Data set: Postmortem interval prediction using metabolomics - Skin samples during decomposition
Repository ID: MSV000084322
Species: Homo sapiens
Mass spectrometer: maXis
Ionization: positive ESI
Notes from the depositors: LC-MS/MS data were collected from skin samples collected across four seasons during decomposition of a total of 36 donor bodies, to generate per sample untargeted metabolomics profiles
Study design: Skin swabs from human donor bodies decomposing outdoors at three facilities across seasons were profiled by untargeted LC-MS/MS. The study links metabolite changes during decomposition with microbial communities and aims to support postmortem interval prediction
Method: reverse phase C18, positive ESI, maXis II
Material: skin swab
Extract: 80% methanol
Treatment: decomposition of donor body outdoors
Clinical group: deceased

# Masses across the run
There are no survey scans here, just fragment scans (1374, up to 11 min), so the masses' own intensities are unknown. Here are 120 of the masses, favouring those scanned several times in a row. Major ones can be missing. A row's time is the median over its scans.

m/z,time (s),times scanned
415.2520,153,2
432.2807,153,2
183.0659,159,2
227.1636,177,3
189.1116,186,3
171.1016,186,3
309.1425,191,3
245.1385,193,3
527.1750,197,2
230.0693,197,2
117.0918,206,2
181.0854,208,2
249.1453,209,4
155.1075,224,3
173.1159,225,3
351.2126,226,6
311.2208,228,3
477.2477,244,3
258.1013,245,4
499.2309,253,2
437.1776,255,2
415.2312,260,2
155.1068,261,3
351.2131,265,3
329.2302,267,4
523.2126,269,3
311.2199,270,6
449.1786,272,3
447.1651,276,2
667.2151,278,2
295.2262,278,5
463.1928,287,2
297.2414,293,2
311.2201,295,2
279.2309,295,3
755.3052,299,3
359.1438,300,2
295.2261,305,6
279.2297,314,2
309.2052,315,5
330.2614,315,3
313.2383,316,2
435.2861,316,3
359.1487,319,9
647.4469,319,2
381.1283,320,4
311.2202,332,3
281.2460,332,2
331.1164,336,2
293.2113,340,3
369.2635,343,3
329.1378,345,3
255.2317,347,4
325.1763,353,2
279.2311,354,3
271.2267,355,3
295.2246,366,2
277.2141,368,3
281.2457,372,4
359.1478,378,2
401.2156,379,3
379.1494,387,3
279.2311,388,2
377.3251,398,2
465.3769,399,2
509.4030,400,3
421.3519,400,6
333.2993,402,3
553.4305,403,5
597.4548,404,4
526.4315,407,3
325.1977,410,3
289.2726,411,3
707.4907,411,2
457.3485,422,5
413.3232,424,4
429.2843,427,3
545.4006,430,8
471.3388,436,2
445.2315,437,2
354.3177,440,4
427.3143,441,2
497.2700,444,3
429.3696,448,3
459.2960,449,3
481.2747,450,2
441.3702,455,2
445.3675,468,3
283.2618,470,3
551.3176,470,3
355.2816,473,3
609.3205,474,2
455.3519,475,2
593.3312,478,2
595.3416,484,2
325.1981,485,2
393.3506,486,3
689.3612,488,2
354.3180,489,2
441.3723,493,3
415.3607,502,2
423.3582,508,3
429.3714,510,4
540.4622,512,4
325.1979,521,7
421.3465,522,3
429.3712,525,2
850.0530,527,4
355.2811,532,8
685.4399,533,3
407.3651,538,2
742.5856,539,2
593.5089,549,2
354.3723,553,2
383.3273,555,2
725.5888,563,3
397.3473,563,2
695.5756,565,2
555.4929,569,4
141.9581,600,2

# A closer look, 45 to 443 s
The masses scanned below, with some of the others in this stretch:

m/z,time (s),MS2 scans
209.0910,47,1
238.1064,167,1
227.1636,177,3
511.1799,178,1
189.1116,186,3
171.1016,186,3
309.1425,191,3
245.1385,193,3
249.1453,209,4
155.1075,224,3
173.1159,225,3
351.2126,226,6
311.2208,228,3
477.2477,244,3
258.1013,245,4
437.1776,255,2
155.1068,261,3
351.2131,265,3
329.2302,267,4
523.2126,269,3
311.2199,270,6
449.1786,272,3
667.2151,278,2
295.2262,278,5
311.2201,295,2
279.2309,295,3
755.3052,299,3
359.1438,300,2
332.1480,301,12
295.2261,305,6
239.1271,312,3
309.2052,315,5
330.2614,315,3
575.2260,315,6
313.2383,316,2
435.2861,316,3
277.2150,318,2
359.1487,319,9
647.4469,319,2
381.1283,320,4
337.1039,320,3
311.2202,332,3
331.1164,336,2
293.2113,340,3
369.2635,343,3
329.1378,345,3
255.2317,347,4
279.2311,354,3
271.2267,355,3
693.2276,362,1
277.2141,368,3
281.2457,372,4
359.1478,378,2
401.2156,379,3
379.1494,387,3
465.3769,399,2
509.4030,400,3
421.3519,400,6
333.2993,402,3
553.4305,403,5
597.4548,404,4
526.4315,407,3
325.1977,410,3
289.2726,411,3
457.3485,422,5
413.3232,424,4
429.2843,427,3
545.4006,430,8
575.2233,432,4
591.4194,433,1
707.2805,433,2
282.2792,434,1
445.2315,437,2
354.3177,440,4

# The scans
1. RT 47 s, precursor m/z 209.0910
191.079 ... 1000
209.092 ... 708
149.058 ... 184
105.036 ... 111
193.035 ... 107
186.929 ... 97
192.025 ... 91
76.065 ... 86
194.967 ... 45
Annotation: Ion formula probably C10H13N2O3+. This spectrum alone may not be enough to confirm it.

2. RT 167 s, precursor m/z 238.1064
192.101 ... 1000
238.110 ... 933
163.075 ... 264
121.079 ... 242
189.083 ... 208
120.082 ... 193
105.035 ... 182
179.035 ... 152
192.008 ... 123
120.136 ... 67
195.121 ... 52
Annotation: Ion formula probably C12H16NO4+. Estimated probability 0.65.
Annotated peaks:
m/z 238.110 C12H16NO4+ precursor
m/z 192.101 C11H14NO2+ loss of CH2O2
m/z 179.035 C9H7O4+ loss of C3H9N
m/z 163.075 C10H11O2+ loss of C2H5NO2
m/z 120.082 C8H10N+
m/z 105.035 C7H5O+
Candidates for C12H15NO4 [M+H]+, with the chance of each:
N-lactoyl-phenylalanine, CC(O)C(=O)NC(Cc1ccccc1)C(=O)O: 0.13
COc1cc2c(cc1OC)CC(C(=O)O)NC2: 0.03
something else: 0.84

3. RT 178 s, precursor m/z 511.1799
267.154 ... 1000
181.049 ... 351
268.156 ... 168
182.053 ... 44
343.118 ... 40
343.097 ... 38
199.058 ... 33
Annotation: C24H31O12+; most likely C24H30O12 as [M+H]+. No structure assigned. Much of the strong signal is not assigned to this ion.

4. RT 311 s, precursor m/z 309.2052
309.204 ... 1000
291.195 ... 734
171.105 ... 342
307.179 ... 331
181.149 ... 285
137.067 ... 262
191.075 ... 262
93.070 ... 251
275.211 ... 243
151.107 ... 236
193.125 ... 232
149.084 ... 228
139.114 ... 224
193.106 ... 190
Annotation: [M+H]+ of C18H28O4, probably C=CCC1OC2OC3(C)CCC4C(C)CCC(C1C)C24OO3. Much of the strong signal is not assigned to this ion.

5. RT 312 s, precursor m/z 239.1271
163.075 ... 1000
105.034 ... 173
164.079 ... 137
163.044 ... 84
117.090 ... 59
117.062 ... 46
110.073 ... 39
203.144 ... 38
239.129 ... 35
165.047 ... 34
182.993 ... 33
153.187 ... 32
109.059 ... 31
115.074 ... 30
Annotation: C13H19O4+; most likely C13H18O4 as [M+H]+. No structure assigned. A better scan would help confirm this. Estimated probability 0.93.
Annotated peaks:
m/z 239.129 C13H19O4+ precursor
m/z 163.075 C10H11O2+ loss of C3H8O2
m/z 117.090 C6H13O2+
m/z 105.034 C7H5O+
Candidates for C13H18O4 [M+H]+, with the chance of each:
1-(2-hydroxypropoxy)propan-2-yl benzoate, CC(O)COCC(C)OC(=O)c1ccccc1: 0.17
1-(1-hydroxypropan-2-yloxy)propan-2-yl benzoate, CC(CO)OCC(C)OC(=O)c1ccccc1: 0.08
2-(2-hydroxypropoxy)propyl benzoate, CC(O)COC(C)COC(=O)c1ccccc1: 0.08
3-(3-hydroxypropoxy)propyl benzoate, O=C(OCCCOCCCO)c1ccccc1: 0.05
2-(1-hydroxypropan-2-yloxy)propyl benzoate, CC(CO)OC(C)COC(=O)c1ccccc1: 0.04
something else: 0.58

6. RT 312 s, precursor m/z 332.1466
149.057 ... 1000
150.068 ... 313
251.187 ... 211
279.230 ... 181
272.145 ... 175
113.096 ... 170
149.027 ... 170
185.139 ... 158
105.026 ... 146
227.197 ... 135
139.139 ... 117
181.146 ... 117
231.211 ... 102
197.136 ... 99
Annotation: Ion formula probably C18H22NO5+. A better scan would help confirm this. Much of the strong signal is not assigned to this ion.

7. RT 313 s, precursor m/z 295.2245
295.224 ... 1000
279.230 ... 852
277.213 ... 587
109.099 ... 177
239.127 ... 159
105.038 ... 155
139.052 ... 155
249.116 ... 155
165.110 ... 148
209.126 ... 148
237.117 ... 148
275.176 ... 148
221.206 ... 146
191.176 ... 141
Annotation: Ion formula probably C18H31O3+.

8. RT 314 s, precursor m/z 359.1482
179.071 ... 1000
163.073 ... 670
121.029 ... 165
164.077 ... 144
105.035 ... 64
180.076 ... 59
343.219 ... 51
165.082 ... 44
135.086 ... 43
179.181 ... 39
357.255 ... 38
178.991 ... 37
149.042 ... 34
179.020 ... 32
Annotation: C20H23O6+; most likely C20H22O6 as [M+H]+. No structure assigned. A better scan would help confirm this. Estimated probability 0.76.
Annotated peaks:
m/z 179.071 C10H11O3+
m/z 121.029 C7H5O2+
m/z 105.035 C7H5O+

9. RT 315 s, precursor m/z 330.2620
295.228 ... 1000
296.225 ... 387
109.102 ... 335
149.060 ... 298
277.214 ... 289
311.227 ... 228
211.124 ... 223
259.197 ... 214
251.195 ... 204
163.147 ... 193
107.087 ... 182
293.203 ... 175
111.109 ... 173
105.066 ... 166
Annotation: Ion formula probably C18H36NO4+. Estimated probability 0.81.
Annotated peaks:
m/z 296.225 C17H30NO3+
m/z 295.228 C18H31O3+ loss of H2O + NH3
m/z 277.214 C18H29O2+ loss of 2 H2O + NH3
m/z 163.147 C12H19+
m/z 149.060 C9H9O2+
m/z 109.102 C8H13+
m/z 107.087 C8H11+

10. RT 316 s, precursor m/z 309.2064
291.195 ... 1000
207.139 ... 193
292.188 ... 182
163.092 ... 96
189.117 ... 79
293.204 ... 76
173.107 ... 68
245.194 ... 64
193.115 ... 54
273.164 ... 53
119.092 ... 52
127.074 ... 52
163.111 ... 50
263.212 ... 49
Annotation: Ion formula probably C18H29O4+. Estimated probability 0.78.
Annotated peaks:
m/z 291.195 C18H27O3+ loss of H2O
m/z 207.139 C13H19O2+
m/z 163.111 C11H15O+
m/z 127.074 C7H11O2+

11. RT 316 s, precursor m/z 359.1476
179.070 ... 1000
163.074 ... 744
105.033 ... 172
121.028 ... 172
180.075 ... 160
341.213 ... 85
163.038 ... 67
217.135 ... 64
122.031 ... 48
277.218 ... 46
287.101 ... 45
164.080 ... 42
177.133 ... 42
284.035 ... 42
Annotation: C20H23O6+; most likely C20H22O6 as [M+H]+. No structure assigned. Estimated probability 0.88.
Annotated peaks:
m/z 179.070 C10H11O3+
m/z 163.074 C10H11O2+
m/z 163.038 C9H7O3+
m/z 121.028 C7H5O2+
m/z 105.033 C7H5O+

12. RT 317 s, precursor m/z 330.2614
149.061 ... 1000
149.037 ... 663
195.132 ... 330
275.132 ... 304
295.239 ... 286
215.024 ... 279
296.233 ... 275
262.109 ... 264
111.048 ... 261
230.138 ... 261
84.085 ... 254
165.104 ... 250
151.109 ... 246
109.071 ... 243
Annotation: Ion formula probably C18H36NO4+. Much of the strong signal is not assigned to this ion.

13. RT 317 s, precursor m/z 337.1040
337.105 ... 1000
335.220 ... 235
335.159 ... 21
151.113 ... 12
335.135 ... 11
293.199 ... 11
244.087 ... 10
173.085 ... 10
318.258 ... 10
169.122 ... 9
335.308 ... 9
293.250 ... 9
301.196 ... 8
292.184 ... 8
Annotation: Ion formula probably C18H18NaO5+. This ion alone may not settle the call.

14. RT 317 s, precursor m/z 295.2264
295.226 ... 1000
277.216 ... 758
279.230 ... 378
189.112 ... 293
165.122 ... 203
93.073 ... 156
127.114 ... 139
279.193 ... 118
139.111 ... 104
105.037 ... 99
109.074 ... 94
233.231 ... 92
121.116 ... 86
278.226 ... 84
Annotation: Composition C18H31O3+; not identified further.

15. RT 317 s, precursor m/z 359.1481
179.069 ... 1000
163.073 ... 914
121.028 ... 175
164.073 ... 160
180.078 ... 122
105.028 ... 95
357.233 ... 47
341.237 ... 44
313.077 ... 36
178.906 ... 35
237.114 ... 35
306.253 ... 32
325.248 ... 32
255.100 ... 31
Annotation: C20H23O6+; most likely C20H22O6 as [M+H]+. No structure assigned. Estimated probability 0.80.
Annotated peaks:
m/z 179.069 C10H11O3+
m/z 121.028 C7H5O2+

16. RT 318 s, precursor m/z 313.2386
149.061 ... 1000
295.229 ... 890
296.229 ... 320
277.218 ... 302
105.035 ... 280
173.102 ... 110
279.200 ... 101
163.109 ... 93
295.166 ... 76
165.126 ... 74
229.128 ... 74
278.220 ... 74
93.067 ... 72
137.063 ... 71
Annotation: Composition C18H33O4+; not identified further. A better scan would help confirm this. Estimated probability 0.95.
Annotated peaks:
m/z 295.229 C18H31O3+ loss of H2O
m/z 277.218 C18H29O2+ loss of 2 H2O
m/z 165.126 C11H17O+
m/z 149.061 C9H9O2+

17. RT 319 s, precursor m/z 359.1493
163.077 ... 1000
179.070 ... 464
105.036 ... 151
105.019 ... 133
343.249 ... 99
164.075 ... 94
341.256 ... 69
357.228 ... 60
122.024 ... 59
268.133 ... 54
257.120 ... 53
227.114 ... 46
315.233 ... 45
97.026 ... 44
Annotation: C20H23O6+; most likely C20H22O6 as [M+H]+. No structure assigned. A better scan would help confirm this. Estimated probability 0.77.
Annotated peaks:
m/z 257.120 C16H17O3+
m/z 179.070 C10H11O3+
m/z 163.077 C10H11O2+
m/z 105.019 C3H5O4+

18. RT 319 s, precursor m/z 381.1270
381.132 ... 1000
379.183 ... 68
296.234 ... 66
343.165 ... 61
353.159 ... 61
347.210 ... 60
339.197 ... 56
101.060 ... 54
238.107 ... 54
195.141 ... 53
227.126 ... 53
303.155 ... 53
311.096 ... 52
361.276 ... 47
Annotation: Appears at about the same time as scan 8, and the two masses fit one molecule, C20H22O6, as [M+H]+ there and [M+Na]+ here. So this ion is probably C20H22NaO6+.

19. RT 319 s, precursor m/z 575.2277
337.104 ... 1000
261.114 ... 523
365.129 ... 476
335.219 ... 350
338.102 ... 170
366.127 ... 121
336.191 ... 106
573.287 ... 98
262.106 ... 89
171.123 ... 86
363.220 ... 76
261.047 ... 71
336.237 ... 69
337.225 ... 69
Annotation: Ion formula probably C31H36NaO9+. A better scan would help confirm this. Estimated probability 0.65.
Annotated peaks:
m/z 363.220 C21H31O5+
m/z 261.114 C15H17O4+

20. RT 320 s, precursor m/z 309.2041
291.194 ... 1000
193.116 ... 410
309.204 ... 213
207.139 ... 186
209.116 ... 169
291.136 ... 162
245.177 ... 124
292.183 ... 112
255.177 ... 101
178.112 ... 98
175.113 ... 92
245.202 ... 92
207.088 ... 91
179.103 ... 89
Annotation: Ion formula probably C18H29O4+. A better scan would help confirm this. Estimated probability 0.80.
Annotated peaks:
m/z 309.204 C18H29O4+ precursor
m/z 291.194 C18H27O3+ loss of H2O
m/z 255.177 C18H23O+ loss of 3 H2O
m/z 245.177 C13H25O4+ loss of C5H4
m/z 209.116 C12H17O3+
m/z 207.139 C13H19O2+
m/z 175.113 C12H15O+

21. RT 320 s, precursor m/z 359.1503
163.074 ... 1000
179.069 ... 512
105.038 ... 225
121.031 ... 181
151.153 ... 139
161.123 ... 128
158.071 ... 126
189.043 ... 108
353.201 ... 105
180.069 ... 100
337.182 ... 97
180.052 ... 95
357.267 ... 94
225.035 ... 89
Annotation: C20H23O6+; most likely C20H22O6 as [M+H]+. No structure assigned. A better scan would help confirm this. Estimated probability 0.76.
Annotated peaks:
m/z 179.069 C10H11O3+
m/z 163.074 C10H11O2+

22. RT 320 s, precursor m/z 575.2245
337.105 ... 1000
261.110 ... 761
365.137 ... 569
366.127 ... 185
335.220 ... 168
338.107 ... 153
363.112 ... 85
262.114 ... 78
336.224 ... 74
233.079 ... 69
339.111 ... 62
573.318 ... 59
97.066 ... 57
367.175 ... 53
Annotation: Ion formula probably C31H36NaO9+. A better scan would help confirm this. Estimated probability 0.74.
Annotated peaks:
m/z 97.066 C6H9O+

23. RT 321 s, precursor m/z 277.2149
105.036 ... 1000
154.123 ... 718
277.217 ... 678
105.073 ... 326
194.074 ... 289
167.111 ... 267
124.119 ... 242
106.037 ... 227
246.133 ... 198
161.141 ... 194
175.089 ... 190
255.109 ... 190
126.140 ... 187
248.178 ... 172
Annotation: Ion formula probably C18H29O2+. A better scan would help confirm this.

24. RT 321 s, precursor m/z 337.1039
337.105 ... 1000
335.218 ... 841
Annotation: Ion formula probably C18H18NaO5+. This ion alone may not settle the call.

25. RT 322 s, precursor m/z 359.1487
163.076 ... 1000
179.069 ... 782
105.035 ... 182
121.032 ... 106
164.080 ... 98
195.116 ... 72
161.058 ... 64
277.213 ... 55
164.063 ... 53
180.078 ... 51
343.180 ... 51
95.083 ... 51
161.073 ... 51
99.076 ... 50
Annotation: C20H23O6+; most likely C20H22O6 as [M+H]+. No structure assigned. Estimated probability 0.87.
Annotated peaks:
m/z 195.116 C15H15+
m/z 179.069 C10H11O3+
m/z 163.076 C10H11O2+
m/z 161.058 C10H9O2+
m/z 105.035 C7H5O+

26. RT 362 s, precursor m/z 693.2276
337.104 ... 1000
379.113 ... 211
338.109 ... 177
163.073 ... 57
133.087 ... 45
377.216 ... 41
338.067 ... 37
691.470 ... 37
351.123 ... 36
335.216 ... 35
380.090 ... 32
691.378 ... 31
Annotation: Candidate ion formulas, none certain: C38H38NaO11+, score 0.11. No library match.

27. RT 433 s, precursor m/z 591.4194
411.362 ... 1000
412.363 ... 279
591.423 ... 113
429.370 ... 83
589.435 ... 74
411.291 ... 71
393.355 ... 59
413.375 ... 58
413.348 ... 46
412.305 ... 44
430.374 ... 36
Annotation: C35H59O7+; most likely C35H58O7 as [M+H]+. No structure assigned. A better scan would help confirm this. Estimated probability 0.74.
Annotated peaks:
m/z 591.423 C35H59O7+ precursor
m/z 429.370 C29H49O2+
m/z 413.375 C29H49O+
m/z 411.362 C29H47O+
m/z 393.355 C29H45+
Candidates for C35H58O7 [M+H]+, with the chance of each:
CCC(CCC(C)C1CCC2C3C(=O)C=C4CC(OC5OC(CO)C(O)C(O)C5O)CCC4(C)C3CCC12C)C(C)C: 0.33
something else: 0.67

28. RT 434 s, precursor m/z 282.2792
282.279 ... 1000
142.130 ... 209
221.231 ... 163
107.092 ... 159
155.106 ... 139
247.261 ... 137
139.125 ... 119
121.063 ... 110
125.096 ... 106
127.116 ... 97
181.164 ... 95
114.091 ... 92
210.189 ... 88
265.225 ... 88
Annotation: Composition C18H36NO+; not identified further. A better scan would help confirm this.

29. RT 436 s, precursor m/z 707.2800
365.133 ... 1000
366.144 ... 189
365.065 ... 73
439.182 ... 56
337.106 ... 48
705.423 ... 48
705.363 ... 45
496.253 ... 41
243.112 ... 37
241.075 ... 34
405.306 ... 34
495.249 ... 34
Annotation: [2M+Na]+ of C20H22O5; a weak lead is Di(propylene glycol) dibenzoate, CC(COCC(C)OC(=O)c1ccccc1)OC(=O)c1ccccc1 or something close to it. This ion alone may not settle the call. Estimated probability 0.62.

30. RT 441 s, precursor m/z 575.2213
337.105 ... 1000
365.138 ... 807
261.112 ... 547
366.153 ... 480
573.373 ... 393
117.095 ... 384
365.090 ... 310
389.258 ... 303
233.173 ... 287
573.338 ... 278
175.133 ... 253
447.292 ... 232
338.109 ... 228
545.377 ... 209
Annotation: Ion formula probably C31H36NaO9+. A better scan would help confirm this.

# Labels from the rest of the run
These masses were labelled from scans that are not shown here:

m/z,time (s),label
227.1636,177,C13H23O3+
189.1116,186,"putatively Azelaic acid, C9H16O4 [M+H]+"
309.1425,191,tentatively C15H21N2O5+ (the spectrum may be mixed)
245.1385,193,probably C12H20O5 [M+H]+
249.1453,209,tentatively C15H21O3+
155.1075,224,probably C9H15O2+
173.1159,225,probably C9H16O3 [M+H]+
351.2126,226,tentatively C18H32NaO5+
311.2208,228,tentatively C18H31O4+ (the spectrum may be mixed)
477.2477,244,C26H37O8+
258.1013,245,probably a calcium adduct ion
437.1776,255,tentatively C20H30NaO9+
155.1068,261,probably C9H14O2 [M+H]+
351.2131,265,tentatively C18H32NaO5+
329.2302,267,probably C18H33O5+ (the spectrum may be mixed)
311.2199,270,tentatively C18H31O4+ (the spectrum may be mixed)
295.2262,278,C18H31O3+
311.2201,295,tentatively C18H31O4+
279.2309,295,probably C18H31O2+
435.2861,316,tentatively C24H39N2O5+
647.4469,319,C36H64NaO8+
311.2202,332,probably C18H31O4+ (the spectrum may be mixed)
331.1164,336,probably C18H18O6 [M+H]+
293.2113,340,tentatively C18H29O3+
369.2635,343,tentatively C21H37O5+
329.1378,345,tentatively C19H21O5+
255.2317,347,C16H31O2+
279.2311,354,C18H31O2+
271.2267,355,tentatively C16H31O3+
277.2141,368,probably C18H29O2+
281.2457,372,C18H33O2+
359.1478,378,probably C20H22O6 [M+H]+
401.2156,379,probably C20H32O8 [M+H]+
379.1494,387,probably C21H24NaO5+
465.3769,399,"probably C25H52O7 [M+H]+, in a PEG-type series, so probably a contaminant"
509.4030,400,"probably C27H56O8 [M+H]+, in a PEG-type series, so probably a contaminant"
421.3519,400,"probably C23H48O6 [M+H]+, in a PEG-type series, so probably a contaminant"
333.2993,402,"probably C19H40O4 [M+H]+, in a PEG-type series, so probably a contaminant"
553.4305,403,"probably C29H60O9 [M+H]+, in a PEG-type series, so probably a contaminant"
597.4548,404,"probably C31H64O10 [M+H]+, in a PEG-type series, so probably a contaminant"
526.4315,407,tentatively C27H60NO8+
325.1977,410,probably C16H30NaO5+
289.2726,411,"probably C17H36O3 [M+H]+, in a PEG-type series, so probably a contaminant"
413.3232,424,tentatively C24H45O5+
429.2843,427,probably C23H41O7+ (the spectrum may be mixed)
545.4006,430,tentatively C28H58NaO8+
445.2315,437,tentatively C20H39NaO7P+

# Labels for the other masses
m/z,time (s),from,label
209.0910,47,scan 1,tentatively C10H13N2O3+
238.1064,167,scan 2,tentatively C12H16NO4+
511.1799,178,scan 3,probably C24H30O12 [M+H]+ (the spectrum may be mixed)
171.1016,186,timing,probably [M+H-H2O]+ of the molecule that gives 189.1116 (putatively Azelaic acid)
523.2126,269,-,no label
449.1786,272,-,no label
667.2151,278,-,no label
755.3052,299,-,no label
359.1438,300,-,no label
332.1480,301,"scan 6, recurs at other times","tentatively C18H22NO5+ (the spectrum may be mixed) (perhaps background, or a peak's tail)"
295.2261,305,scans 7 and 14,tentatively C18H31O3+
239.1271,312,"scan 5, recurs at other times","probably C13H18O4 [M+H]+ (perhaps background, or a peak's tail)"
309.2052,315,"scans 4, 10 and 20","likely C=CCC1OC2OC3(C)CCC4C(C)CCC(C1C)C24OO3, C18H28O4 [M+H]+ (the spectrum may be mixed)"
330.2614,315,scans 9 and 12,tentatively C18H36NO4+
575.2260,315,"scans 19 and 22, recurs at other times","tentatively C31H36NaO9+ (perhaps background, or a peak's tail)"
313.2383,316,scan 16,probably C18H33O4+
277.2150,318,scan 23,tentatively C18H29O2+
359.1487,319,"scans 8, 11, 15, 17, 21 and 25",probably C20H22O6 [M+H]+
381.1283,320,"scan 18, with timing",probably [M+Na]+ of the molecule that gives 359.1487 (C20H22O6)
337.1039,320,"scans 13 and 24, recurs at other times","tentatively C18H18NaO5+ (perhaps background, or a peak's tail)"
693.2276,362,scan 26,no label
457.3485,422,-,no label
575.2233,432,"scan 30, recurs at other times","tentatively C31H36NaO9+ (perhaps background, or a peak's tail)"
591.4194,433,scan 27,probably C35H58O7 [M+H]+
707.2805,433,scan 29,"tentatively Di(propylene glycol) dibenzoate or an isomer, C20H22O5 [2M+Na]+, usually a lab contaminant"
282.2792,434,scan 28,probably C18H36NO+
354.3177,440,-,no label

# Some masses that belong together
- At 186 s, 2 masses probably come from one molecule, putatively Azelaic acid (C9H16O4): 189.1116 [M+H]+ and 171.1016 [M+H-H2O]+.
- At 319 s, 2 masses probably come from one molecule, C20H22O6: 359.1487 [M+H]+ and 381.1283 [M+Na]+.